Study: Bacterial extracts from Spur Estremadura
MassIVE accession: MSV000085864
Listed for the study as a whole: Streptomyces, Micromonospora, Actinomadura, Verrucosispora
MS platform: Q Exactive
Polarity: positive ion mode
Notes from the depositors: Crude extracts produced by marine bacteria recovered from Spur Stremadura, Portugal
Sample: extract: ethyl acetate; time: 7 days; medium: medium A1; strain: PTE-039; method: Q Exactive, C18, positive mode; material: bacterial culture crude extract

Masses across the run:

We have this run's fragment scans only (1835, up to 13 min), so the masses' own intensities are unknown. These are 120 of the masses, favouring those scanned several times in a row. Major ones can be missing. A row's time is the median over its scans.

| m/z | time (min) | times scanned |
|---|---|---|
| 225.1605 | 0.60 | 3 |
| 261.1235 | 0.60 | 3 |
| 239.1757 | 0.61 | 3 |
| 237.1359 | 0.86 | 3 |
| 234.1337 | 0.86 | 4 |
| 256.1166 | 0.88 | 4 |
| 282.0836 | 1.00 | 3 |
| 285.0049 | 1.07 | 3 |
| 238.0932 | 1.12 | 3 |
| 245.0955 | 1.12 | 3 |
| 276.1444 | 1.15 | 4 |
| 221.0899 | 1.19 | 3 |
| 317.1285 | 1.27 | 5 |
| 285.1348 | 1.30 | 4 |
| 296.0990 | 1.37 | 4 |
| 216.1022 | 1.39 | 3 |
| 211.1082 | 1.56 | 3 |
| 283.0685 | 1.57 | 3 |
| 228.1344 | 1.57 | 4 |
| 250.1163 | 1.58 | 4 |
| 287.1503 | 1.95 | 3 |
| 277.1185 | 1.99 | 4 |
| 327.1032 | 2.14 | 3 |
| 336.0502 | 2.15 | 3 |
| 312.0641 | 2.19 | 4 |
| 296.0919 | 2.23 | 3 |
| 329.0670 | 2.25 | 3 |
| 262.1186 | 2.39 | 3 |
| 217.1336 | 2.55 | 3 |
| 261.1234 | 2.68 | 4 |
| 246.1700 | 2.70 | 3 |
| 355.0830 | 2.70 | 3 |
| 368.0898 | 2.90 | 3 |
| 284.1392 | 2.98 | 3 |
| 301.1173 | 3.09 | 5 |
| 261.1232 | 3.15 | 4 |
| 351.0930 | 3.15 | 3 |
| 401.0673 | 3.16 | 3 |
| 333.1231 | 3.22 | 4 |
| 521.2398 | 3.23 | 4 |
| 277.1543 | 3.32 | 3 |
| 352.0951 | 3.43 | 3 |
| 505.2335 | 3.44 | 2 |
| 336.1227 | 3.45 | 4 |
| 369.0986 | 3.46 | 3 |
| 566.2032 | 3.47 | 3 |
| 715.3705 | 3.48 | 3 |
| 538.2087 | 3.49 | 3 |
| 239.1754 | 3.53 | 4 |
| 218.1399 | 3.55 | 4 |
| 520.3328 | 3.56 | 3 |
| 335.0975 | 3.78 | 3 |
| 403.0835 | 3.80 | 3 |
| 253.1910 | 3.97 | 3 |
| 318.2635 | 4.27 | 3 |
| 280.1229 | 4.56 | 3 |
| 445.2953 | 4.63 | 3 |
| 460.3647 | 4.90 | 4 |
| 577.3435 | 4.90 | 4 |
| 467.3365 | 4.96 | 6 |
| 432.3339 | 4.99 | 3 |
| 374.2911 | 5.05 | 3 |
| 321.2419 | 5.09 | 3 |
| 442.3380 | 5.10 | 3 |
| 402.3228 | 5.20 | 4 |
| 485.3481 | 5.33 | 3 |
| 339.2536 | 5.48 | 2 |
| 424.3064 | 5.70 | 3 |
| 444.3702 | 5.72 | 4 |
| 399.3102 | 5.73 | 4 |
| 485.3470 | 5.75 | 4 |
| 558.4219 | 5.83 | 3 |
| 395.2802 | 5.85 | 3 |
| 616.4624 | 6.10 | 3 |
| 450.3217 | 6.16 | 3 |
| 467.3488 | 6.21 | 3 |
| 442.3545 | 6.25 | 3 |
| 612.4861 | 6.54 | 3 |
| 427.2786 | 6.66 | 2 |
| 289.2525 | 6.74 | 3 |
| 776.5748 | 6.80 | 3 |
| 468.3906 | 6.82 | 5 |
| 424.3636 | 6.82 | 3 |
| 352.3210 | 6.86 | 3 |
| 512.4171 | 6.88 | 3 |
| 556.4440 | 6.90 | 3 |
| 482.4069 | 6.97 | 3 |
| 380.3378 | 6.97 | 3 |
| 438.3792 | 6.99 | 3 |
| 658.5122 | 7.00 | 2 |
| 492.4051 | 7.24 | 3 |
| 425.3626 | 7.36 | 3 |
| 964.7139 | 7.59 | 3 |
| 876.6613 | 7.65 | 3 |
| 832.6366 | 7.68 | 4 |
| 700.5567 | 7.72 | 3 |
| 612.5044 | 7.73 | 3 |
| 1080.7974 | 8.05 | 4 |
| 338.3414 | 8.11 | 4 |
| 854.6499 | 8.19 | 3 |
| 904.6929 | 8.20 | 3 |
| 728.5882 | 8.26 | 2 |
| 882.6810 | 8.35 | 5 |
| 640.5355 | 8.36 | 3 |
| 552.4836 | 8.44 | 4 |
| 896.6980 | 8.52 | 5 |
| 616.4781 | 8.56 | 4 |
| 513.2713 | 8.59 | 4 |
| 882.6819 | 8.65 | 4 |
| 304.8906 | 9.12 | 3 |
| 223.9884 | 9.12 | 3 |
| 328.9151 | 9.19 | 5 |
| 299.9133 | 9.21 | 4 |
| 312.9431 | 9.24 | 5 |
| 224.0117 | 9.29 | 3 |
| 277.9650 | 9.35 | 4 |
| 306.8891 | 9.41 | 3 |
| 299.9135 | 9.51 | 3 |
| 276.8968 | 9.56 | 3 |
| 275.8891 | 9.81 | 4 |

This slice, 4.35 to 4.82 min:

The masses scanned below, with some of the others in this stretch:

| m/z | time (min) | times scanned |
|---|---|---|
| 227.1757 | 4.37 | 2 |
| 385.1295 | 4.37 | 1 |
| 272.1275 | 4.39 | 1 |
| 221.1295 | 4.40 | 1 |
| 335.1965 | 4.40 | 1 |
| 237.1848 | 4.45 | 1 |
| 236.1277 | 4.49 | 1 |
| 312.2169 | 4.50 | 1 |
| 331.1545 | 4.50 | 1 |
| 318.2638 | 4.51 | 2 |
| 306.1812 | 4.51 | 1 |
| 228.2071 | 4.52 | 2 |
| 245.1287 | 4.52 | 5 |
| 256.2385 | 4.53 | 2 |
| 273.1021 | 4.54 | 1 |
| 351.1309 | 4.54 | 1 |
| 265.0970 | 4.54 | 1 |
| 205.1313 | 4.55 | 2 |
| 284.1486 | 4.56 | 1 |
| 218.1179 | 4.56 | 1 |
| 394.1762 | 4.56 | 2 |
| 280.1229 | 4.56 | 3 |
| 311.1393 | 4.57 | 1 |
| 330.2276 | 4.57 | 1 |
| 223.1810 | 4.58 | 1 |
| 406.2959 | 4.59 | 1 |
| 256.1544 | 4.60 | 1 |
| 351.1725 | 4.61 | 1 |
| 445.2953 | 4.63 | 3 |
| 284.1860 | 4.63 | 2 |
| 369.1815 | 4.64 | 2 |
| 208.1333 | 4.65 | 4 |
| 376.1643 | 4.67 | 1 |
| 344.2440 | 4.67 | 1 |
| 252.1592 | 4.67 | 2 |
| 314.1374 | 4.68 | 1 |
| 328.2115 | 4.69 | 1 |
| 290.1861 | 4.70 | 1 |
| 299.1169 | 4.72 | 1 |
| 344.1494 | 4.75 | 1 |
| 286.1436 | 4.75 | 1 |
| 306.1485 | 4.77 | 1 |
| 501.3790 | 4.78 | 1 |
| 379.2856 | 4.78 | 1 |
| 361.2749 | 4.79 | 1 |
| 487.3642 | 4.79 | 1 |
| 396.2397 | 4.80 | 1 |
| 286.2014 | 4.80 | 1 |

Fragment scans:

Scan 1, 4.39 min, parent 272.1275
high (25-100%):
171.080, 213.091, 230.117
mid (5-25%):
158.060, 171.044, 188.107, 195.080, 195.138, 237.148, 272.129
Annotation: Composition C16H18NO3+; not identified further.
Peaks: 158.060: C10H8NO+; 171.044: C11H7O2+; 171.080: C12H11O+; 188.107: C12H14NO+; 195.080: C14H11O+; 213.091: C14H13O2+; 230.117: C14H16NO2+; 272.129: precursor

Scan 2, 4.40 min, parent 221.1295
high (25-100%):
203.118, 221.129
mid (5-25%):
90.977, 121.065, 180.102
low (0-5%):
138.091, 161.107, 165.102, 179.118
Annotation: Ion C12H17N2O2+, likely [M+H]+ of C12H16N2O2; structure open.
Peaks: 121.065: C8H9O+; 138.091: C8H12NO+; 161.107: C10H13N2+; 179.118: C10H15N2O+; 180.102: C10H14NO2+; 203.118: C12H15N2O+; 221.129: precursor

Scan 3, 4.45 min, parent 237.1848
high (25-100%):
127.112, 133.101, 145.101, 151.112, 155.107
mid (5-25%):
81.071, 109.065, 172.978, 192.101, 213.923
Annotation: Composition C15H25O2+; not identified further.
Peaks: 81.071: C6H9+; 109.065: C7H9O+; 127.112: C8H15O+; 133.101: C10H13+; 151.112: C10H15O+; 155.107: C9H15O2+

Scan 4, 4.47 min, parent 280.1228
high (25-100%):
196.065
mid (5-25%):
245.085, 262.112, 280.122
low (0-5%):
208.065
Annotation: Ion C12H18N5OS+, likely [M+H]+ of C12H17N5OS; structure open.
Chance of each structure for C12H17N5OS [M+H]+: CSc1nc(NCC=C(C)CO)c2c(ncn2C)n1: 0.19; CSc1nc(NCC=C(C)CO)c2ncn(C)c2n1 (in silico): 0.06; CSc1nc(N(C)CC=C(C)CO)c2[nH]cnc2n1 (in silico): 0.04; other: 0.71
Peaks: 196.065: C7H10N5S+; 245.085: C12H13N4S+; 262.112: C12H16N5S+; 280.122: precursor

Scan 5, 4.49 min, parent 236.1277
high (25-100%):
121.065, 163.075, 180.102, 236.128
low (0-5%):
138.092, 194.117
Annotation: Ion C13H18NO3+, likely [M+H]+ of C13H17NO3; structure open. Class: Phenol esters.
Chance of each structure for C13H17NO3 [M+H]+: CCC(=O)NCCc1ccc(OC(C)=O)cc1 (in silico): 0.12; other: 0.88
Peaks: 121.065: C8H9O+; 138.092: C8H12NO+; 163.075: C10H11O2+; 180.102: C10H14NO2+; 236.128: precursor

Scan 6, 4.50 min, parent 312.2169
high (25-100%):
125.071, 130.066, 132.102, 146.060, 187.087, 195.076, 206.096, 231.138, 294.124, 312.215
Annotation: Tentative composition C17H30NO4+. Another ion of the same compound would help confirm this.

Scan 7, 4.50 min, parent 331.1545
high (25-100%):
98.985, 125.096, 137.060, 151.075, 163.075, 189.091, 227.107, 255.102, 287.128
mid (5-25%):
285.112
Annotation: Ion C19H23O5+, likely [M+H]+ of C19H22O5; structure open.
Peaks: 125.096: C8H13O+; 137.060: C8H9O2+; 151.075: C9H11O2+; 163.075: C10H11O2+; 189.091: C12H13O2+; 227.107: C15H15O2+; 255.102: C16H15O3+; 285.112: C17H17O4+; 287.128: C17H19O4+

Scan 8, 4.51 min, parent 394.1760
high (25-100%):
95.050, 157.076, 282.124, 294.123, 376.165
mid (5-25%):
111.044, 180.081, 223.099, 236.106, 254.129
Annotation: Ion C22H24N3O4+, likely [M+H]+ of C22H23N3O4; structure open.
Peaks: 95.050: C6H7O+; 111.044: C6H7O2+; 157.076: C10H9N2+; 180.081: C13H10N+; 254.129: C15H16N3O+; 282.124: C16H16N3O2+; 294.123: C17H16N3O2+; 376.165: C22H22N3O3+

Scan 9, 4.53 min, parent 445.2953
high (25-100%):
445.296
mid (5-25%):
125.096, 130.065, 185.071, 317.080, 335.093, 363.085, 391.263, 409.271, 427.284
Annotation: Composition C27H41O5+; not identified further.
Peaks: 125.096: C8H13O+; 391.263: C27H35O2+; 427.284: C27H39O4+; 445.296: precursor

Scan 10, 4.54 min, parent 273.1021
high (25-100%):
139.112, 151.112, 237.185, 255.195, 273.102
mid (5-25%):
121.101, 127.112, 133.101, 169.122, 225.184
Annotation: Low-mass fragments fit 133.101 C10H13+, 127.112 C8H15O+, 121.101 C9H13+. Formula: undetermined. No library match.

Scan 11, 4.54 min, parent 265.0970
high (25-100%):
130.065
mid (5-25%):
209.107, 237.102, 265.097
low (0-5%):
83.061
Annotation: Tentative composition C16H13N2O2+.
Peaks: 130.065: C9H8N+; 209.107: C14H13N2+; 237.102: C15H13N2O+; 265.097: precursor

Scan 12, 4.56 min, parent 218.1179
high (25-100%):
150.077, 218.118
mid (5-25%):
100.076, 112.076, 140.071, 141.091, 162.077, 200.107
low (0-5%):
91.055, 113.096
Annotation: Ion C13H16NO2+, likely [M+H]+ of C13H15NO2; structure open.
Chance of each structure for C13H15NO2 [M+H]+: 1-phenacylpiperidin-2-one, O=C(CN1CCCCC1=O)c1ccccc1: 0.35; other: 0.65
Peaks: 91.055: C7H7+; 100.076: C5H10NO+; 112.076: C6H10NO+; 113.096: C7H13O+; 140.071: C7H10NO2+; 141.091: C8H13O2+; 200.107: C13H14NO+; 218.118: precursor

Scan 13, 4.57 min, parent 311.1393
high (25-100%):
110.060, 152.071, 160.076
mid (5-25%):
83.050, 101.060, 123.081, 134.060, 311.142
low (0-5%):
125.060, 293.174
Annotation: Ion C18H19N2O3+, likely [M+H]+ of C18H18N2O3; structure open.
Peaks: 83.050: C5H7O+; 101.060: C5H9O2+; 110.060: C6H8NO+; 123.081: C8H11O+; 125.060: C7H9O2+; 134.060: C8H8NO+; 152.071: C8H10NO2+; 160.076: C10H10NO+; 311.142: precursor

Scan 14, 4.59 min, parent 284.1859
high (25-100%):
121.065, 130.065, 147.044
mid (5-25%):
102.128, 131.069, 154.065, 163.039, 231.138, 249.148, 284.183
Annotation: Composition C15H26NO4+; not identified further.
Peaks: 121.065: C8H9O+; 147.044: C9H7O2+; 154.065: C11H8N+; 231.138: C15H19O2+; 249.148: C15H21O3+; 284.183: precursor

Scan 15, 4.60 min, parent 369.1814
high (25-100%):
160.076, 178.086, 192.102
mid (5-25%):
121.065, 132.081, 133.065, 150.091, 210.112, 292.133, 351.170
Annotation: Ion C21H25N2O4+, likely [M+H]+ of C21H24N2O4; structure open.
Peaks: 121.065: C8H9O+; 132.081: C9H10N+; 133.065: C9H9O+; 150.091: C9H12NO+; 160.076: C10H10NO+; 178.086: C10H12NO2+; 192.102: C11H14NO2+; 210.112: C11H16NO3+; 292.133: C19H18NO2+; 351.170: C21H23N2O3+

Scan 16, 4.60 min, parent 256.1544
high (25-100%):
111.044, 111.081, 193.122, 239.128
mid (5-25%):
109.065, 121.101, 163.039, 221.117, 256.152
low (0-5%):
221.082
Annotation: Ion C13H22NO4+, likely [M+NH4]+ of C13H18O4; structure open.
Peaks: 109.065: C7H9O+; 111.044: C6H7O2+; 111.081: C7H11O+; 121.101: C9H13+; 193.122: C12H17O2+; 221.117: C13H17O3+; 239.128: C13H19O4+; 256.152: precursor

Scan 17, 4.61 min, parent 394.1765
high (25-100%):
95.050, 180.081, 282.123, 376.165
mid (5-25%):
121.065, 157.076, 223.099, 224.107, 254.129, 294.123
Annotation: Ion C22H24N3O4+, likely [M+H]+ of C22H23N3O4; structure open.
Peaks: 95.050: C6H7O+; 121.065: C8H9O+; 157.076: C10H9N2+; 180.081: C13H10N+; 223.099: C15H13NO+•; 224.107: C15H14NO+; 254.129: C15H16N3O+; 282.123: C16H16N3O2+; 294.123: C17H16N3O2+; 376.165: C22H22N3O3+

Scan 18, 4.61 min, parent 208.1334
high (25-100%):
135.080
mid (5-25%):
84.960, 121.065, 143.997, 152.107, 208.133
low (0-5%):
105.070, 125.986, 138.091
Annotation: Composition C12H18NO2+; not identified further.
Peaks: 105.070: C8H9+; 121.065: C8H9O+; 135.080: C9H11O+; 138.091: C8H12NO+; 152.107: C9H14NO+; 208.133: precursor

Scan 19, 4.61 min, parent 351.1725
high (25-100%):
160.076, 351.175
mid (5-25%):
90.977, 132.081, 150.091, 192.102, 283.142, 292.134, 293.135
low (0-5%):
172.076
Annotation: Low-mass fragments fit 150.091 C9H12NO+, 132.081 C9H10N+. Formula: undetermined. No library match.

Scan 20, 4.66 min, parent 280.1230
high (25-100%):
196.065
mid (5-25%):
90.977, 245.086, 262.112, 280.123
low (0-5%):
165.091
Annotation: Ion C12H18N5OS+, likely [M+H]+ of C12H17N5OS; structure open.
Chance of each structure for C12H17N5OS [M+H]+: CSc1nc(NCC=C(C)CO)c2c(ncn2C)n1: 0.19; CSc1nc(NCC=C(C)CO)c2ncn(C)c2n1 (in silico): 0.06; CSc1nc(N(C)CC=C(C)CO)c2[nH]cnc2n1 (in silico): 0.04; other: 0.71
Peaks: 196.065: C7H10N5S+; 245.086: C12H13N4S+; 262.112: C12H16N5S+; 280.123: precursor

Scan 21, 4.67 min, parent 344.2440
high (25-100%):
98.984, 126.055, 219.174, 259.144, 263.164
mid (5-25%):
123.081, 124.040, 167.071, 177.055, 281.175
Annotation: Low-mass fragments fit 126.055 C6H8NO2+, 124.040 C6H6NO2+, 123.081 C8H11O+. Formula: undetermined. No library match.

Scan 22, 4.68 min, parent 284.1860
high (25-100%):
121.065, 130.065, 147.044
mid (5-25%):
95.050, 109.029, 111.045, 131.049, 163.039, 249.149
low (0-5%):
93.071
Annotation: Composition C15H26NO4+; not identified further.
Peaks: 93.071: C7H9+; 95.050: C6H7O+; 109.029: C6H5O2+; 111.045: C6H7O2+; 121.065: C8H9O+; 131.049: C9H7O+; 147.044: C9H7O2+; 249.149: C15H21O3+

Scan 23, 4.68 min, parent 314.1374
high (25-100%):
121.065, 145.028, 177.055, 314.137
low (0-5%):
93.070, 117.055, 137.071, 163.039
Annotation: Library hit: feruloyltyramine; C18H19NO4; [M+H]+; COc1cc(C=CC(=O)NCCc2ccc(O)cc2)ccc1O.
Peaks: 93.070: C7H9+; 121.065: C8H9O+ (*CCc1ccc(O)cc1); 145.028: C9H5O2+; 177.055: C10H9O3+ feruloyl acylium; 314.137: precursor

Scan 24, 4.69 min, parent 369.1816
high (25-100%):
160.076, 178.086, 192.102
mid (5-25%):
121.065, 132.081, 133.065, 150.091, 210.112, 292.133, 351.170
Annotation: Ion C21H25N2O4+, likely [M+H]+ of C21H24N2O4; structure open.
Peaks: 121.065: C8H9O+; 132.081: C9H10N+; 133.065: C9H9O+; 150.091: C9H12NO+; 160.076: C10H10NO+; 178.086: C10H12NO2+; 192.102: C11H14NO2+; 210.112: C11H16NO3+; 292.133: C19H18NO2+; 351.170: C21H23N2O3+

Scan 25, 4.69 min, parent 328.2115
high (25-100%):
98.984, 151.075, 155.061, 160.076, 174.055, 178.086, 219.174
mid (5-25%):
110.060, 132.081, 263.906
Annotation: Tentative composition C17H30NO5+. Another ion of the same compound would help confirm this.
Peaks: 110.060: C6H8NO+; 132.081: C9H10N+; 151.075: C9H11O2+; 160.076: C10H10NO+; 174.055: C10H8NO2+; 178.086: C10H12NO2+; 219.174: C15H23O+

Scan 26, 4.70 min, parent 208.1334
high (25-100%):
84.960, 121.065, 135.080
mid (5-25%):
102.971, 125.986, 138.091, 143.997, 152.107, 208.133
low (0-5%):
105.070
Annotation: Composition C12H18NO2+; not identified further.
Peaks: 105.070: C8H9+; 121.065: C8H9O+; 135.080: C9H11O+; 138.091: C8H12NO+; 152.107: C9H14NO+; 208.133: precursor

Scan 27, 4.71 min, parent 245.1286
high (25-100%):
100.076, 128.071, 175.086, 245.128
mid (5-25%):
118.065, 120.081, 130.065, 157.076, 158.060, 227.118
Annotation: Composition C14H17N2O2+; not identified further.
Peaks: 100.076: C5H10NO+; 118.065: C8H8N+; 120.081: C8H10N+; 128.071: C6H10NO2+; 130.065: C9H8N+; 157.076: C10H9N2+; 158.060: C10H8NO+; 175.086: C10H11N2O+; 227.118: C14H15N2O+; 245.128: precursor

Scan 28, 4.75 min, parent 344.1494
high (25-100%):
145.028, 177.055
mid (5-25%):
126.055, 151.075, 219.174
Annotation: C19H21NO5, [M+H]+: n-feruloyl-3-methoxytyramine or an isomer (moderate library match). COc1cc(C=CC(O)=NCCc2ccc(O)c(OC)c2)ccc1O Alternative with the same formula: Feruloyl O-methyldopamine (COc1ccc(CCNC(=O)C=Cc2ccc(O)c(OC)c2)cc1O).
Peaks: 145.028: C9H5O2+; 151.075: C9H11O2+; 177.055: C10H9O3+

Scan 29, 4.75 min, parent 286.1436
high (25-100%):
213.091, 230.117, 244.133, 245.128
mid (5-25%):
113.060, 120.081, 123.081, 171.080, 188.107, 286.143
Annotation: Composition C17H20NO3+; not identified further.
Peaks: 113.060: C6H9O2+; 120.081: C8H10N+; 123.081: C8H11O+; 171.080: C12H11O+; 188.107: C12H14NO+; 213.091: C14H13O2+; 230.117: C14H16NO2+; 244.133: C15H18NO2+; 286.143: precursor

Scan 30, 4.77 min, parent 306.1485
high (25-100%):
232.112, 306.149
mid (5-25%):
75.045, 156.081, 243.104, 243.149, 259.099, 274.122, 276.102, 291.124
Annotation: Losses from the precursor: CH4O to 274.122. Tentative formulas, best first: C20H20NO2+, score 0.88. The first would be C20H19NO2 as [M+H]+. If C20H20NO2+: peaks explained: 276.102 C18H14NO2+, 274.122 C19H16NO+, 232.112 C17H14N+, 156.081 C11H10N+, 75.045 C3H7O2+. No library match.

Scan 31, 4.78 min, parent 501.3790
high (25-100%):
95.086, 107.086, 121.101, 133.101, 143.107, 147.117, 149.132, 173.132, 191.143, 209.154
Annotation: Tentative formulas, best first: C28H53O7+, score 0.87. The first would be C28H52O7 as [M+H]+. If C28H53O7+: fragments: 209.154 C13H21O2+, 191.143 C13H19O+, 173.132 C13H17+, 149.132 C11H17+, 147.117 C11H15+, 143.107 C8H15O2+, 133.101 C10H13+, 121.101 C9H13+, 107.086 C8H11+, 95.086 C7H11+. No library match.

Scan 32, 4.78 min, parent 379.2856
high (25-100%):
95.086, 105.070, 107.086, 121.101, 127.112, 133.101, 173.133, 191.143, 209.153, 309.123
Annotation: Tentative composition C23H39O4+.
Peaks: 95.086: C7H11+; 105.070: C8H9+; 107.086: C8H11+; 121.101: C9H13+; 127.112: C8H15O+; 133.101: C10H13+; 173.133: C13H17+; 191.143: C13H19O+; 209.153: C13H21O2+

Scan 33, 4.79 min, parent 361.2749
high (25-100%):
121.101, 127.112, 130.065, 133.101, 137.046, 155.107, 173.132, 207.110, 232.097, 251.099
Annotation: Tentative composition C23H37O3+. Another ion of the same compound would help confirm this.

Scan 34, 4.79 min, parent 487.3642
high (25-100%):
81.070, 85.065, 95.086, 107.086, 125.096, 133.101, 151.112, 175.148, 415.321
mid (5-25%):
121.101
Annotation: Tentative formulas, best first: C27H51O7+, score 0.52. The first would be C27H50O7 as [M+H]+. If C27H51O7+: fragments: 415.321 C27H43O3+, 175.148 C13H19+, 151.112 C10H15O+, 133.101 C10H13+, 125.096 C8H13O+, 121.101 C9H13+, 107.086 C8H11+, 95.086 C7H11+, 85.065 C5H9O+, 81.070 C6H9+. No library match.

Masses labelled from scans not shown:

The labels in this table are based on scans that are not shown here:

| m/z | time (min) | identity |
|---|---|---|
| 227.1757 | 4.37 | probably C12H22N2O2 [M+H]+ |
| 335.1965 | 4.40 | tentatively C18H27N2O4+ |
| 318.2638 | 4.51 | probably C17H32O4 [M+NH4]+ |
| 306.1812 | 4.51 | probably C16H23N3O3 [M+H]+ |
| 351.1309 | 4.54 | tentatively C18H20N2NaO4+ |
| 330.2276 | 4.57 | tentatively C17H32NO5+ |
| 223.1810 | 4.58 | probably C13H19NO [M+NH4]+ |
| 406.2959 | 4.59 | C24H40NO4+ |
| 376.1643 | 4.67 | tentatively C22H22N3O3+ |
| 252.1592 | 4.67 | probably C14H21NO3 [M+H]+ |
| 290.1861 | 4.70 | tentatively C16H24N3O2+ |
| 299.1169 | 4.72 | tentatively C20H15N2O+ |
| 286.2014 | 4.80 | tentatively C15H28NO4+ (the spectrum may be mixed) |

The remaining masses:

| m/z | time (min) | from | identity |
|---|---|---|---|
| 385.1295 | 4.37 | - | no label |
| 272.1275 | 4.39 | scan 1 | C16H18NO3+ |
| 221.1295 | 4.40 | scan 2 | probably C12H16N2O2 [M+H]+ |
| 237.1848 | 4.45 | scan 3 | C15H25O2+ |
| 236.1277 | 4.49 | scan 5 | probably C13H17NO3 [M+H]+ |
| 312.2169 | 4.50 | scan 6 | tentatively C17H30NO4+ |
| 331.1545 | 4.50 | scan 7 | probably C19H22O5 [M+H]+ |
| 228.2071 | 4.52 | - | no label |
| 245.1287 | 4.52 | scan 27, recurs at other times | C14H17N2O2+ (perhaps background, or a peak's tail) |
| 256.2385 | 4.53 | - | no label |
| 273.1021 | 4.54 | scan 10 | no label |
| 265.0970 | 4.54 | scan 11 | tentatively C16H13N2O2+ |
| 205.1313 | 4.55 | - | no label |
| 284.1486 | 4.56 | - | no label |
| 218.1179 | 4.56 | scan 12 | probably C13H15NO2 [M+H]+ |
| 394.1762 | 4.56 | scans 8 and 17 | probably C22H23N3O4 [M+H]+ |
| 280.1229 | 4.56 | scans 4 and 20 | probably C12H17N5OS [M+H]+ |
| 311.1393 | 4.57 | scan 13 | probably C18H18N2O3 [M+H]+ |
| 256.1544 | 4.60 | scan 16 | probably C13H18O4 [M+NH4]+ |
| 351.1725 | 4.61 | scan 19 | no label |
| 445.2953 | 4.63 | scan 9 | C27H41O5+ |
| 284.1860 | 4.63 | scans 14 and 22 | C15H26NO4+ |
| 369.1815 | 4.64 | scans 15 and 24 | probably C21H24N2O4 [M+H]+ |
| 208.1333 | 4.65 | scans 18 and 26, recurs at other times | C12H18NO2+ (perhaps background, or a peak's tail) |
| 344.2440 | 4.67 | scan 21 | no label |
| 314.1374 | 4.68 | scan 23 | putatively feruloyltyramine, C18H19NO4 [M+H]+ |
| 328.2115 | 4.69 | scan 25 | tentatively C17H30NO5+ |
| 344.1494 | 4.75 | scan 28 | tentatively n-feruloyl-3-methoxytyramine or an isomer, C19H21NO5 [M+H]+ |
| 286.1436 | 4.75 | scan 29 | C17H20NO3+ |
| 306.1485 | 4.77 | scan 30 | no label |
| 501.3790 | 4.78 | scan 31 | no label |
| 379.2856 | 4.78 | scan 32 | tentatively C23H39O4+ |
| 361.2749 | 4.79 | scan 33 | tentatively C23H37O3+ |
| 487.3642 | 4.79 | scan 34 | no label |
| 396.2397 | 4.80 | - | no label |